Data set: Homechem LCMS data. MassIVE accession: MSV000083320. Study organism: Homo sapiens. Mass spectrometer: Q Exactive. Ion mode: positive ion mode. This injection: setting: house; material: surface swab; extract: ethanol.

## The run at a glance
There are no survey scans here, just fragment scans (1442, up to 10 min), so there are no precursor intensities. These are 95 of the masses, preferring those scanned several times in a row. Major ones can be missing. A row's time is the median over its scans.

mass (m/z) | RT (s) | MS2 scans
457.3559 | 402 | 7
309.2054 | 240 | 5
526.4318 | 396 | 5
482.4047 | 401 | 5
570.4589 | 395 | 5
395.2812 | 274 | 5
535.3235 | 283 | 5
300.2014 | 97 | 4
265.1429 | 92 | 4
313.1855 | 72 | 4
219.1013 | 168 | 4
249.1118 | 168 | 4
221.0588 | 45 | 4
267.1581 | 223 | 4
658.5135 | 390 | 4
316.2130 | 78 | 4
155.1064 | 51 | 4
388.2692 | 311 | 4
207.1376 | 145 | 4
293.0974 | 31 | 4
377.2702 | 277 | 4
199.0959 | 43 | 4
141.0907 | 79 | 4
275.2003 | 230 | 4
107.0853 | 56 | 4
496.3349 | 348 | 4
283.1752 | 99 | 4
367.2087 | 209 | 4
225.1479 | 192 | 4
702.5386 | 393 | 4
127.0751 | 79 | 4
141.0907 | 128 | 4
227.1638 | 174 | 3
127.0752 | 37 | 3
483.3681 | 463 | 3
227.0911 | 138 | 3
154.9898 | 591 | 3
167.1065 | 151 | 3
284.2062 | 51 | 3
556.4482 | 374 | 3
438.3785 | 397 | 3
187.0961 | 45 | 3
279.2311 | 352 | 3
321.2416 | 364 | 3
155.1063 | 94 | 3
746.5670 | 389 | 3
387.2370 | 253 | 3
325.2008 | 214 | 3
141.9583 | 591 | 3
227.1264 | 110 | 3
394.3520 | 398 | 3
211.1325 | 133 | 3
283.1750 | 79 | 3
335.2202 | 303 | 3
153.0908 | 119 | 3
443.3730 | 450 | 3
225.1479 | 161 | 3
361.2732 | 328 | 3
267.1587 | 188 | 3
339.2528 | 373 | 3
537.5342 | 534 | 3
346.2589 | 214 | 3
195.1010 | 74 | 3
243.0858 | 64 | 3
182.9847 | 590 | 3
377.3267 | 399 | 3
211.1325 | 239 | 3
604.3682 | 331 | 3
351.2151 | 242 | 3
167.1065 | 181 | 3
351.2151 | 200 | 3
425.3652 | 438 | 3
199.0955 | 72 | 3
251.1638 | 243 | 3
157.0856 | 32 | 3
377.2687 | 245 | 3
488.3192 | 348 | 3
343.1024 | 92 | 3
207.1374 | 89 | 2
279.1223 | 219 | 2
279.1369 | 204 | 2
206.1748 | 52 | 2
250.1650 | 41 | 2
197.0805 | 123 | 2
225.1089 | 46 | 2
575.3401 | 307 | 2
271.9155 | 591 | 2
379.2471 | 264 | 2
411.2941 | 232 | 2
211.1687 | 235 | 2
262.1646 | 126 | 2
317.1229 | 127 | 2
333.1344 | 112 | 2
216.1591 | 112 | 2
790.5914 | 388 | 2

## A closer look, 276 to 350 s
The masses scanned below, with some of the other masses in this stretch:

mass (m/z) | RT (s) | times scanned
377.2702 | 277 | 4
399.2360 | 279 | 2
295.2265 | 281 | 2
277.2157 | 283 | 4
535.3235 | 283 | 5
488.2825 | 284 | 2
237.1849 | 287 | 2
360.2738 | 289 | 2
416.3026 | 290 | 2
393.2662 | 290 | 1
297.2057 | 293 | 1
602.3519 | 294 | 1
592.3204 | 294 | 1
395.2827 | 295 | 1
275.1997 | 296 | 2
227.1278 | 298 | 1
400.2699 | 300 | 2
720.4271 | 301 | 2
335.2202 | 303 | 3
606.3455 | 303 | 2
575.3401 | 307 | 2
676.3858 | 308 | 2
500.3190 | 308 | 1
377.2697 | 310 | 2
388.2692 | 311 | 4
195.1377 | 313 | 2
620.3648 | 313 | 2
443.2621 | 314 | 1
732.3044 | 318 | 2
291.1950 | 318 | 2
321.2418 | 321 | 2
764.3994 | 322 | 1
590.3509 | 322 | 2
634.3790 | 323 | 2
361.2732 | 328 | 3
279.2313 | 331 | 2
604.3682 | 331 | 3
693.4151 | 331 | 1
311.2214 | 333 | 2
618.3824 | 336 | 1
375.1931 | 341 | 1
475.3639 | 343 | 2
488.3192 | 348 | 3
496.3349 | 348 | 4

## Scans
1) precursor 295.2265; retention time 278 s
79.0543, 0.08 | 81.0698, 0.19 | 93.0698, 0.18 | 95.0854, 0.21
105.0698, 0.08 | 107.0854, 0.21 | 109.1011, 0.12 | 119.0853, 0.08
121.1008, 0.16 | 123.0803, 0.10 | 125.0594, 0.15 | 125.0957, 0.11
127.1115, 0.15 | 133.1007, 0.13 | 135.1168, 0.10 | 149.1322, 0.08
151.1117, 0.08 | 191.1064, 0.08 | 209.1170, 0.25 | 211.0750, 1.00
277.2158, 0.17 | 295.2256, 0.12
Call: Likely formula C18H30O3 ([M+H]+, ion C18H31O3+).
Assigned peaks:
  m/z 79.0543 C6H7+
  m/z 81.0698 C6H9+
  m/z 93.0698 C7H9+
  m/z 95.0854 C7H11+
  m/z 105.0698 C8H9+
  m/z 107.0854 C8H11+
  m/z 109.1011 C8H13+
  m/z 119.0853 C9H11+
  m/z 121.1008 C9H13+
  m/z 123.0803 C8H11O+
  m/z 125.0594 C7H9O2+
  m/z 127.1115 C8H15O+
  m/z 133.1007 C10H13+
  m/z 135.1168 C10H15+
  m/z 149.1322 C11H17+
  m/z 151.1117 C10H15O+
  m/z 209.1170 C12H17O3+ loss of C6H14
  m/z 277.2158 C18H29O2+ loss of H2O
  m/z 295.2256 C18H31O3+ (precursor)

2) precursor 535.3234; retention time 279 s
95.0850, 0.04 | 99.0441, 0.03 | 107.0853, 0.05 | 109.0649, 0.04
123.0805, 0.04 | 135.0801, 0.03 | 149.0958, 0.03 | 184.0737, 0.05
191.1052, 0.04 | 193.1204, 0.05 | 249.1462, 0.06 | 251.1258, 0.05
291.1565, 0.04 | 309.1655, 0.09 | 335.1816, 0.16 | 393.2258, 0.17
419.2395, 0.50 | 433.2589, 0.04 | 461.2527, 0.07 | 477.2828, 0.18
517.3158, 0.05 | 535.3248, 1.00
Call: Ion formula probably C28H48NaO8+. A better scan would help confirm this.
Assigned peaks:
  m/z 95.0850 C7H11+
  m/z 99.0441 C5H7O2+
  m/z 107.0853 C8H11+
  m/z 109.0649 C7H9O+
  m/z 123.0805 C8H11O+
  m/z 135.0801 C9H11O+
  m/z 149.0958 C10H13O+
  m/z 193.1204 C10H18NaO2+
  m/z 249.1462 C13H22NaO3+
  m/z 251.1258 C12H20NaO4+
  m/z 291.1565 C15H24NaO4+
  m/z 335.1816 C17H28NaO5+
  m/z 393.2258 C22H33O6+
  m/z 419.2395 C22H36NaO6+
  m/z 433.2589 C25H37O6+
  m/z 535.3248 C28H48NaO8+ (precursor)

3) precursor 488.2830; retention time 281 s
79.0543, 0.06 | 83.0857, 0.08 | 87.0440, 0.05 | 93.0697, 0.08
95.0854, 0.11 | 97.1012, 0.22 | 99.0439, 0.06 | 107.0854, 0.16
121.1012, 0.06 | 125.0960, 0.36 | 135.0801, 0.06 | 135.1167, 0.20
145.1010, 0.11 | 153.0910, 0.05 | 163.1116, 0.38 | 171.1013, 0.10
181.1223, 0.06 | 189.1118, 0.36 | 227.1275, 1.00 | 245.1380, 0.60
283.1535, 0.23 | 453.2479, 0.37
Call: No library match. Candidate ion formulas, none certain: C24H42NO9+, score 0.22. By mass alone: 171.1013 C9H15O3+, 163.1116 C11H15O+, 153.0910 C9H13O2+, 145.1010 C11H13+, 135.1167 C10H15+, 135.0801 C9H11O+, 121.1012 C9H13+, 107.0854 C8H11+, 99.0439 C5H7O2+, 97.1012 C7H13+, 95.0854 C7H11+, 93.0697 C7H9+, 83.0857 C6H11+, 79.0543 C6H7+.

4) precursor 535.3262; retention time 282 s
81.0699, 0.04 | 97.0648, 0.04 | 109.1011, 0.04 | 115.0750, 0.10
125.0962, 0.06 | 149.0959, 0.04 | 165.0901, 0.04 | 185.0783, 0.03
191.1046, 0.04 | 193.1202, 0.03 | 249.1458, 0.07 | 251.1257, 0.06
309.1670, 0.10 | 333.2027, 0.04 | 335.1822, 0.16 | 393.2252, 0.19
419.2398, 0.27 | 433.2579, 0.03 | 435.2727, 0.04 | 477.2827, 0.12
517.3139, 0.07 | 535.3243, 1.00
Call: Ion formula probably C30H47O8+. A better scan would help confirm this.
Assigned peaks:
  m/z 81.0699 C6H9+
  m/z 97.0648 C6H9O+
  m/z 109.1011 C8H13+
  m/z 115.0750 C6H11O2+
  m/z 149.0959 C10H13O+
  m/z 165.0901 C10H13O2+
  m/z 393.2252 C22H33O6+
  m/z 433.2579 C25H37O6+
  m/z 435.2727 C25H39O6+
  m/z 477.2827 C27H41O7+ loss of C3H6O
  m/z 517.3139 C30H45O7+ loss of H2O
  m/z 535.3243 C30H47O8+ (precursor)
Ranked candidates for C30H46O8 [M+H]+:
  Cucurbitacin H, CC1(C)C(=O)C(O)CC2C1=CCC1C2(C)C(=O)CC2(C)C(C(C)(O)C(=O)CC(O)C(C)(C)O)C(O)CC12C: 0.10
  CC(C)(O)C(O)CC(=O)C(C)(O)C1C(O)CC2(C)C3CC=C4C(CC(=O)C(O)C4(C)C)C3(C)C(=O)CC12C: 0.08
  not listed: 0.82

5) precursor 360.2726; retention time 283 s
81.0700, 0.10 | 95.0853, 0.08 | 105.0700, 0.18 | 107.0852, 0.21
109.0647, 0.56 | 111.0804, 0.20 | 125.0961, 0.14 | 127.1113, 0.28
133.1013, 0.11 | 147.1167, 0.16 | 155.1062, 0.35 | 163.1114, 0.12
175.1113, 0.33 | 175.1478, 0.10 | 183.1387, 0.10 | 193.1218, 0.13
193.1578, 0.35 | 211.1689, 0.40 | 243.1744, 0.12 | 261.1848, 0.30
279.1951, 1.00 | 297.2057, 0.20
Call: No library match. Candidate ion formulas, none certain: C19H38NO5+, score 0.45. By mass alone: 155.1062 C9H15O2+, 147.1167 C11H15+, 133.1013 C10H13+, 127.1113 C8H15O+, 111.0804 C7H11O+, 109.0647 C7H9O+, 107.0852 C8H11+, 105.0700 C8H9+, 95.0853 C7H11+, 81.0700 C6H9+.

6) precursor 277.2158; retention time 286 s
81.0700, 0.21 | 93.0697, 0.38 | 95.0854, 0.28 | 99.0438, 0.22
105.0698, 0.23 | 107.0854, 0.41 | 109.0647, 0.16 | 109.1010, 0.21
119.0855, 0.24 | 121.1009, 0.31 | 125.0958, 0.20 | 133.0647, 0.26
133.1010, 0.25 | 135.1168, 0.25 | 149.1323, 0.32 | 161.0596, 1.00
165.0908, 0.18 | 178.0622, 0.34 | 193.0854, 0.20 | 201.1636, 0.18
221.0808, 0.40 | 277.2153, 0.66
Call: Ion formula C18H29O2+; adduct and structure open.
Assigned peaks:
  m/z 81.0700 C6H9+
  m/z 93.0697 C7H9+
  m/z 95.0854 C7H11+
  m/z 99.0438 C5H7O2+
  m/z 105.0698 C8H9+
  m/z 107.0854 C8H11+
  m/z 109.0647 C7H9O+
  m/z 109.1010 C8H13+
  m/z 119.0855 C9H11+
  m/z 121.1009 C9H13+
  m/z 133.0647 C9H9O+
  m/z 133.1010 C10H13+
  m/z 135.1168 C10H15+
  m/z 149.1323 C11H17+
  m/z 165.0908 C10H13O2+
  m/z 201.1636 C15H21+ loss of C3H8O2
  m/z 277.2153 C18H29O2+ (precursor)

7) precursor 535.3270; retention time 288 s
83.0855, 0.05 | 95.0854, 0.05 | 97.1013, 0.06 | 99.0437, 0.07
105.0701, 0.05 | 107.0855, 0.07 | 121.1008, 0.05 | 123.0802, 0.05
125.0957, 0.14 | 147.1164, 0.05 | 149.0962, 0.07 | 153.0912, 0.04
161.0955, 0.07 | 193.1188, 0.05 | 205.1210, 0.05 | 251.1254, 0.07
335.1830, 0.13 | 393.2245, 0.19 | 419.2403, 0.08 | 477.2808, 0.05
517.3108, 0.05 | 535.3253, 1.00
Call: Ion formula probably C30H47O8+. A better scan would help confirm this.
Assigned peaks:
  m/z 83.0855 C6H11+
  m/z 95.0854 C7H11+
  m/z 97.1013 C7H13+
  m/z 99.0437 C5H7O2+
  m/z 105.0701 C8H9+
  m/z 107.0855 C8H11+
  m/z 121.1008 C9H13+
  m/z 123.0802 C8H11O+
  m/z 147.1164 C11H15+
  m/z 149.0962 C10H13O+
  m/z 153.0912 C9H13O2+
  m/z 161.0955 C11H13O+
  m/z 205.1210 C13H17O2+
  m/z 535.3253 C30H47O8+ (precursor)
Ranked candidates for C30H46O8 [M+H]+:
  Cucurbitacin H, CC1(C)C(=O)C(O)CC2C1=CCC1C2(C)C(=O)CC2(C)C(C(C)(O)C(=O)CC(O)C(C)(C)O)C(O)CC12C: 0.10
  CC(C)(O)C(O)CC(=O)C(C)(O)C1C(O)CC2(C)C3CC=C4C(CC(=O)C(O)C4(C)C)C3(C)C(=O)CC12C: 0.08
  not listed: 0.82

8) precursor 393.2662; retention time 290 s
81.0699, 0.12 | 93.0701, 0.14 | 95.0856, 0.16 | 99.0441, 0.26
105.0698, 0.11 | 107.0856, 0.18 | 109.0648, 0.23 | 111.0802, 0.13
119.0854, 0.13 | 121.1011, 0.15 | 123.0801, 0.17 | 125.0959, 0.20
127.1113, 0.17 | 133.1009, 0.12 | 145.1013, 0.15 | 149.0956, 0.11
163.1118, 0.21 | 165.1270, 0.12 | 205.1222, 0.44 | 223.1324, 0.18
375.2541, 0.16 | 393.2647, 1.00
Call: Best formula C20H40O5S as [M+H]+; not identified further.
Assigned peaks:
  m/z 81.0699 C6H9+
  m/z 93.0701 C7H9+
  m/z 95.0856 C7H11+
  m/z 99.0441 C5H7O2+
  m/z 105.0698 C8H9+
  m/z 107.0856 C8H11+
  m/z 109.0648 C7H9O+
  m/z 111.0802 C7H11O+
  m/z 119.0854 C9H11+
  m/z 121.1011 C9H13+
  m/z 123.0801 C8H11O+
  m/z 127.1113 C8H15O+
  m/z 133.1009 C10H13+
  m/z 145.1013 C11H13+
  m/z 149.0956 C10H13O+
  m/z 163.1118 C11H15O+
  m/z 165.1270 C11H17O+
  m/z 205.1222 C13H17O2+
  m/z 393.2647 C20H41O5S+ (precursor)

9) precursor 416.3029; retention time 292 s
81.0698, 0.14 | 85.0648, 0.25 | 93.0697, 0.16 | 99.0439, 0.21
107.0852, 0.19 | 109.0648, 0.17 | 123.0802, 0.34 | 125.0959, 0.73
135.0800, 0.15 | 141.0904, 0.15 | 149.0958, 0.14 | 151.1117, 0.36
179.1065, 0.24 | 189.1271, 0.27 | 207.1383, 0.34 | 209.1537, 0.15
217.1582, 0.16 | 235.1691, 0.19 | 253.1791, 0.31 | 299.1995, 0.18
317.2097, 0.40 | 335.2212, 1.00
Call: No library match. Formula: undetermined. By mass alone: 151.1117 C10H15O+, 149.0958 C10H13O+, 141.0904 C8H13O2+, 135.0800 C9H11O+, 123.0802 C8H11O+, 109.0648 C7H9O+, 107.0852 C8H11+, 99.0439 C5H7O2+, 93.0697 C7H9+, 85.0648 C5H9O+, 81.0698 C6H9+.

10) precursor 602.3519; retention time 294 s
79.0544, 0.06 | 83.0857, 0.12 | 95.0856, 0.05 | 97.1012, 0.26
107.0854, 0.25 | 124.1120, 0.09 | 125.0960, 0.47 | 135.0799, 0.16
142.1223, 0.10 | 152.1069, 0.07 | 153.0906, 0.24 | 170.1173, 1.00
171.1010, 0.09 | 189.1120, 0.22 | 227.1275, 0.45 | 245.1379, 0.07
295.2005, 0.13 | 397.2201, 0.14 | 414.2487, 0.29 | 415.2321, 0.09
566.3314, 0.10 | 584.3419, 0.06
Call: Ion formula probably C30H52NO11+.
Assigned peaks:
  m/z 79.0544 C6H7+
  m/z 83.0857 C6H11+
  m/z 95.0856 C7H11+
  m/z 97.1012 C7H13+
  m/z 107.0854 C8H11+
  m/z 124.1120 C8H14N+
  m/z 135.0799 C9H11O+
  m/z 142.1223 C8H16NO+
  m/z 152.1069 C9H14NO+
  m/z 153.0906 C9H13O2+
  m/z 170.1173 C9H16NO2+
  m/z 171.1010 C9H15O3+
  m/z 189.1120 C9H17O4+
  m/z 227.1275 C12H19O4+
  m/z 245.1379 C12H21O5+
  m/z 397.2201 C21H33O7+
  m/z 414.2487 C21H36NO7+
  m/z 415.2321 C21H35O8+
  m/z 566.3314 C30H48NO9+ loss of 2 H2O
  m/z 584.3419 C30H50NO10+ loss of H2O

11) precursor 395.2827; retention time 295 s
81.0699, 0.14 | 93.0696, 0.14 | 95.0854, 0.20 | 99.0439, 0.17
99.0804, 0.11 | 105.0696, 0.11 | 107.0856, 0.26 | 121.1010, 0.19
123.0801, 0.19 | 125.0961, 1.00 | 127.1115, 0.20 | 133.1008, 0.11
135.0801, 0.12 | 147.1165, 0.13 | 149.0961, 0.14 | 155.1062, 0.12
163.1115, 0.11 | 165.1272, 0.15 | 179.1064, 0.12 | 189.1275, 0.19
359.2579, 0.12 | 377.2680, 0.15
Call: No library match. Formula: undetermined. By mass alone: 165.1272 C11H17O+, 163.1115 C11H15O+, 155.1062 C9H15O2+, 149.0961 C10H13O+, 147.1165 C11H15+, 135.0801 C9H11O+, 133.1008 C10H13+, 127.1115 C8H15O+, 123.0801 C8H11O+, 121.1010 C9H13+, 107.0856 C8H11+, 105.0696 C8H9+, 99.0804 C6H11O+, 99.0439 C5H7O2+, 95.0854 C7H11+, 93.0696 C7H9+, 81.0699 C6H9+.

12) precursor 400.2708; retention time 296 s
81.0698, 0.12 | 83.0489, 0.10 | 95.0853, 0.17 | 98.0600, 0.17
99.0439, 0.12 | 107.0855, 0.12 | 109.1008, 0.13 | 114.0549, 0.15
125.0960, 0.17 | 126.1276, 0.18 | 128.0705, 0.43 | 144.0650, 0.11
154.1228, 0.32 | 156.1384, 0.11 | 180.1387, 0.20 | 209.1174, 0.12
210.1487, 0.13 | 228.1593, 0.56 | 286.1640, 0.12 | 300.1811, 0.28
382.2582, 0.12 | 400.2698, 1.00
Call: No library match. Formula: undetermined. By mass alone: 156.1384 C9H18NO+, 154.1228 C9H16NO+, 144.0650 C6H10NO3+, 128.0705 C6H10NO2+, 126.1276 C8H16N+, 114.0549 C5H8NO2+, 109.1008 C8H13+, 107.0855 C8H11+, 99.0439 C5H7O2+, 98.0600 C5H8NO+, 95.0853 C7H11+, 83.0489 C5H7O+, 81.0698 C6H9+.

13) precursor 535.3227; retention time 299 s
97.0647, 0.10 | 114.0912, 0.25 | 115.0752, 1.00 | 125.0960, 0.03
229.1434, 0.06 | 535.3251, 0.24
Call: Ion formula probably C28H48NaO8+. A better scan would help confirm this.
Assigned peaks:
  m/z 97.0647 C6H9O+
  m/z 115.0752 C6H11O2+
  m/z 229.1434 C12H21O4+
  m/z 535.3251 C28H48NaO8+ (precursor)

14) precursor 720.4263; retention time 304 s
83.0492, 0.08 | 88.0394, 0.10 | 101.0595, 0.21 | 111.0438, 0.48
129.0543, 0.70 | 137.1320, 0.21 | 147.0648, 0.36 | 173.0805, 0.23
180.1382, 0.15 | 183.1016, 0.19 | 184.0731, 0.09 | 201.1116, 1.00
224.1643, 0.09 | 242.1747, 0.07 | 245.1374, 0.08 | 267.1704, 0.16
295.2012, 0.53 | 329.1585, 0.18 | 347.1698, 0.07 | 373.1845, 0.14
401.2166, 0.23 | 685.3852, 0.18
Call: Ion formula probably C34H62N3O13+.
Assigned peaks:
  m/z 83.0492 C5H7O+
  m/z 88.0394 C3H6NO2+
  m/z 101.0595 C5H9O2+
  m/z 111.0438 C6H7O2+
  m/z 129.0543 C6H9O3+
  m/z 137.1320 C10H17+
  m/z 147.0648 C6H11O4+
  m/z 173.0805 C8H13O4+
  m/z 180.1382 C11H18NO+
  m/z 183.1016 C10H15O3+
  m/z 201.1116 C10H17O4+
  m/z 224.1643 C13H22NO2+
  m/z 242.1747 C13H24NO3+
  m/z 245.1374 C12H21O5+
  m/z 267.1704 C14H23N2O3+
  m/z 295.2012 C16H27N2O3+
  m/z 329.1585 C16H25O7+
  m/z 347.1698 C16H27O8+
  m/z 373.1845 C18H29O8+
  m/z 401.2166 C20H33O8+

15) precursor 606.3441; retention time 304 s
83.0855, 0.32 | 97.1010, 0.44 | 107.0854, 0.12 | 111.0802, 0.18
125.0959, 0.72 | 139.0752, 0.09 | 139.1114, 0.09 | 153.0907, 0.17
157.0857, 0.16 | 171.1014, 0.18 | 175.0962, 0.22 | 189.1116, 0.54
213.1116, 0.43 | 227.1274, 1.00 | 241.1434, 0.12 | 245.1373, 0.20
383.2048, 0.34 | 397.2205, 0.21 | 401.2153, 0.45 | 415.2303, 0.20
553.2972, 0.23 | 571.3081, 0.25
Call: Ion formula probably C29H52NO12+.
Assigned peaks:
  m/z 83.0855 C6H11+
  m/z 97.1010 C7H13+
  m/z 107.0854 C8H11+
  m/z 111.0802 C7H11O+
  m/z 139.0752 C8H11O2+
  m/z 139.1114 C9H15O+
  m/z 153.0907 C9H13O2+
  m/z 157.0857 C8H13O3+
  m/z 171.1014 C9H15O3+
  m/z 175.0962 C8H15O4+
  m/z 189.1116 C9H17O4+
  m/z 213.1116 C11H17O4+
  m/z 227.1274 C12H19O4+
  m/z 241.1434 C13H21O4+
  m/z 245.1373 C12H21O5+
  m/z 383.2048 C20H31O7+
  m/z 397.2205 C21H33O7+
  m/z 401.2153 C20H33O8+
  m/z 415.2303 C21H35O8+
  m/z 571.3081 C29H47O11+ loss of H2O + NH3

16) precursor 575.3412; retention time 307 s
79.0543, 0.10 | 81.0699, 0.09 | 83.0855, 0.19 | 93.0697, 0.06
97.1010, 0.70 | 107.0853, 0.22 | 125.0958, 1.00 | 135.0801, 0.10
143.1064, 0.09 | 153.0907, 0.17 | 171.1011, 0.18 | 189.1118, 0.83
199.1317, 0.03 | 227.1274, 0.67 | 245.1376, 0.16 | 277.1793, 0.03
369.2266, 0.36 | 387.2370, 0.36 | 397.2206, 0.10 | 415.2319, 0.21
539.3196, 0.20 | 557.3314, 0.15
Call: Ion formula probably C29H51O11+.
Assigned peaks:
  m/z 79.0543 C6H7+
  m/z 81.0699 C6H9+
  m/z 83.0855 C6H11+
  m/z 93.0697 C7H9+
  m/z 97.1010 C7H13+
  m/z 107.0853 C8H11+
  m/z 135.0801 C9H11O+
  m/z 143.1064 C8H15O2+
  m/z 153.0907 C9H13O2+
  m/z 171.1011 C9H15O3+
  m/z 189.1118 C9H17O4+
  m/z 227.1274 C12H19O4+
  m/z 245.1376 C12H21O5+
  m/z 369.2266 C20H33O6+
  m/z 387.2370 C20H35O7+
  m/z 397.2206 C21H33O7+
  m/z 415.2319 C21H35O8+
  m/z 539.3196 C29H47O9+ loss of 2 H2O
  m/z 557.3314 C29H49O10+ loss of H2O

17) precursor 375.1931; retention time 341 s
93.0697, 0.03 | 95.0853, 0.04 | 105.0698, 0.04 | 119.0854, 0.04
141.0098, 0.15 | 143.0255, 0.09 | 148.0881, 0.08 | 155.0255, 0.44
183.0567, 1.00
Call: Ion formula probably C20H32KO4+. Another ion of the same compound would help confirm this.
Assigned peaks:
  m/z 105.0698 C8H9+
  m/z 119.0854 C9H11+
  m/z 141.0098 C8H6K+
  m/z 143.0255 C8H8K+
  m/z 155.0255 C9H8K+
  m/z 183.0567 C11H12K+

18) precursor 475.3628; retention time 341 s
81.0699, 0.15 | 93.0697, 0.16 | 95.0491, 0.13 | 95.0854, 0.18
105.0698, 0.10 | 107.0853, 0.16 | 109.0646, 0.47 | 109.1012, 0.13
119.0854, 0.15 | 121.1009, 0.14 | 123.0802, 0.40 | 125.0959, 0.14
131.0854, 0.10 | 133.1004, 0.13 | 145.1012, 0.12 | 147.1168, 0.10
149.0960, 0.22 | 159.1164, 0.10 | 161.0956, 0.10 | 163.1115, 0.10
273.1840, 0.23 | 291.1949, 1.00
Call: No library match. Candidate ion formulas, none certain: C26H51O7+, score 0.40; C27H47N4O3+, score 0.39. By mass alone: 163.1115 C11H15O+, 159.1164 C12H15+, 149.0960 C10H13O+, 147.1168 C11H15+, 145.1012 C11H13+, 133.1004 C10H13+, 131.0854 C10H11+, 123.0802 C8H11O+, 121.1009 C9H13+, 119.0854 C9H11+, 109.1012 C8H13+, 109.0646 C7H9O+, 107.0853 C8H11+, 105.0698 C8H9+, 95.0854 C7H11+, 95.0491 C6H7O+, 93.0697 C7H9+, 81.0699 C6H9+.

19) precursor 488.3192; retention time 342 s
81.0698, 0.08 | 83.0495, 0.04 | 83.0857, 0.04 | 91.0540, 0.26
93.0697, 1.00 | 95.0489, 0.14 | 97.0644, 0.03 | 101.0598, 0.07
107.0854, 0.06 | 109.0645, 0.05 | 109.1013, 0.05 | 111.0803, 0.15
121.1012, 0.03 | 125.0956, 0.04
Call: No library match. Candidate ion formulas, none certain: C25H46NO8+, score 0.15. By mass alone: 111.0803 C7H11O+, 109.1013 C8H13+, 109.0645 C7H9O+, 107.0854 C8H11+, 101.0598 C5H9O2+, 95.0489 C6H7O+, 93.0697 C7H9+, 91.0540 C7H7+, 81.0698 C6H9+. Often a marker: 91.0540 (benzyl or tropylium); isomers are possible.

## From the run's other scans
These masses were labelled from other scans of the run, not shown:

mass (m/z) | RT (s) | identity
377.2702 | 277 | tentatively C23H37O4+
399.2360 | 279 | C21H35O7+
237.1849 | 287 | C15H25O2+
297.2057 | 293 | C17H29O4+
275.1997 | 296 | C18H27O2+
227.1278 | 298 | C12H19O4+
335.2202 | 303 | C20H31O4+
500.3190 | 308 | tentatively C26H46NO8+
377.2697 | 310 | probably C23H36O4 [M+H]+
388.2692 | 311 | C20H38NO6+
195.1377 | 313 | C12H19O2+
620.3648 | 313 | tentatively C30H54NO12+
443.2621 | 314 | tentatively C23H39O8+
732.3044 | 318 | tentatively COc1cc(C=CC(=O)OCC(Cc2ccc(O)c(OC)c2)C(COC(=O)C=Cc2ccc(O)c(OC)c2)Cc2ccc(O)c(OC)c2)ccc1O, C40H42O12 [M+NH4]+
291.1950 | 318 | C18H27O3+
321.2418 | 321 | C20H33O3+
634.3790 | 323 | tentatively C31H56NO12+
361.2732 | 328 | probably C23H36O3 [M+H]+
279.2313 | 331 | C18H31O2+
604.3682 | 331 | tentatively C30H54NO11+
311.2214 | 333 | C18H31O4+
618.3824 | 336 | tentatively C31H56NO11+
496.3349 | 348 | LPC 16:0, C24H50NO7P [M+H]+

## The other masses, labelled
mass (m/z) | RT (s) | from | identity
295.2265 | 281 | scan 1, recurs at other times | probably C18H30O3 [M+H]+ (perhaps background, or a peak's tail)
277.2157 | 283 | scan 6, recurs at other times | C18H29O2+ (perhaps background, or a peak's tail)
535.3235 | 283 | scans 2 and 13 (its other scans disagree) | tentatively C28H48NaO8+
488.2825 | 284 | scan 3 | no label
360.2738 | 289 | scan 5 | no label
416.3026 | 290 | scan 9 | no label
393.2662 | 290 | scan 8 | probably C20H40O5S [M+H]+
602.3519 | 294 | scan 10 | tentatively C30H52NO11+
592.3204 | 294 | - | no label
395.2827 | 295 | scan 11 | no label
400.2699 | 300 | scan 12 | no label
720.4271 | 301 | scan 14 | tentatively C34H62N3O13+
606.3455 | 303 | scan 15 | tentatively C29H52NO12+
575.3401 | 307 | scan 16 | tentatively C29H51O11+
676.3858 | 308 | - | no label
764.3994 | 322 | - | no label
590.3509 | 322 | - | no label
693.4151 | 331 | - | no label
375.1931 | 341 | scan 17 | tentatively C20H32KO4+
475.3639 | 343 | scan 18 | no label
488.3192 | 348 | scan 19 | no label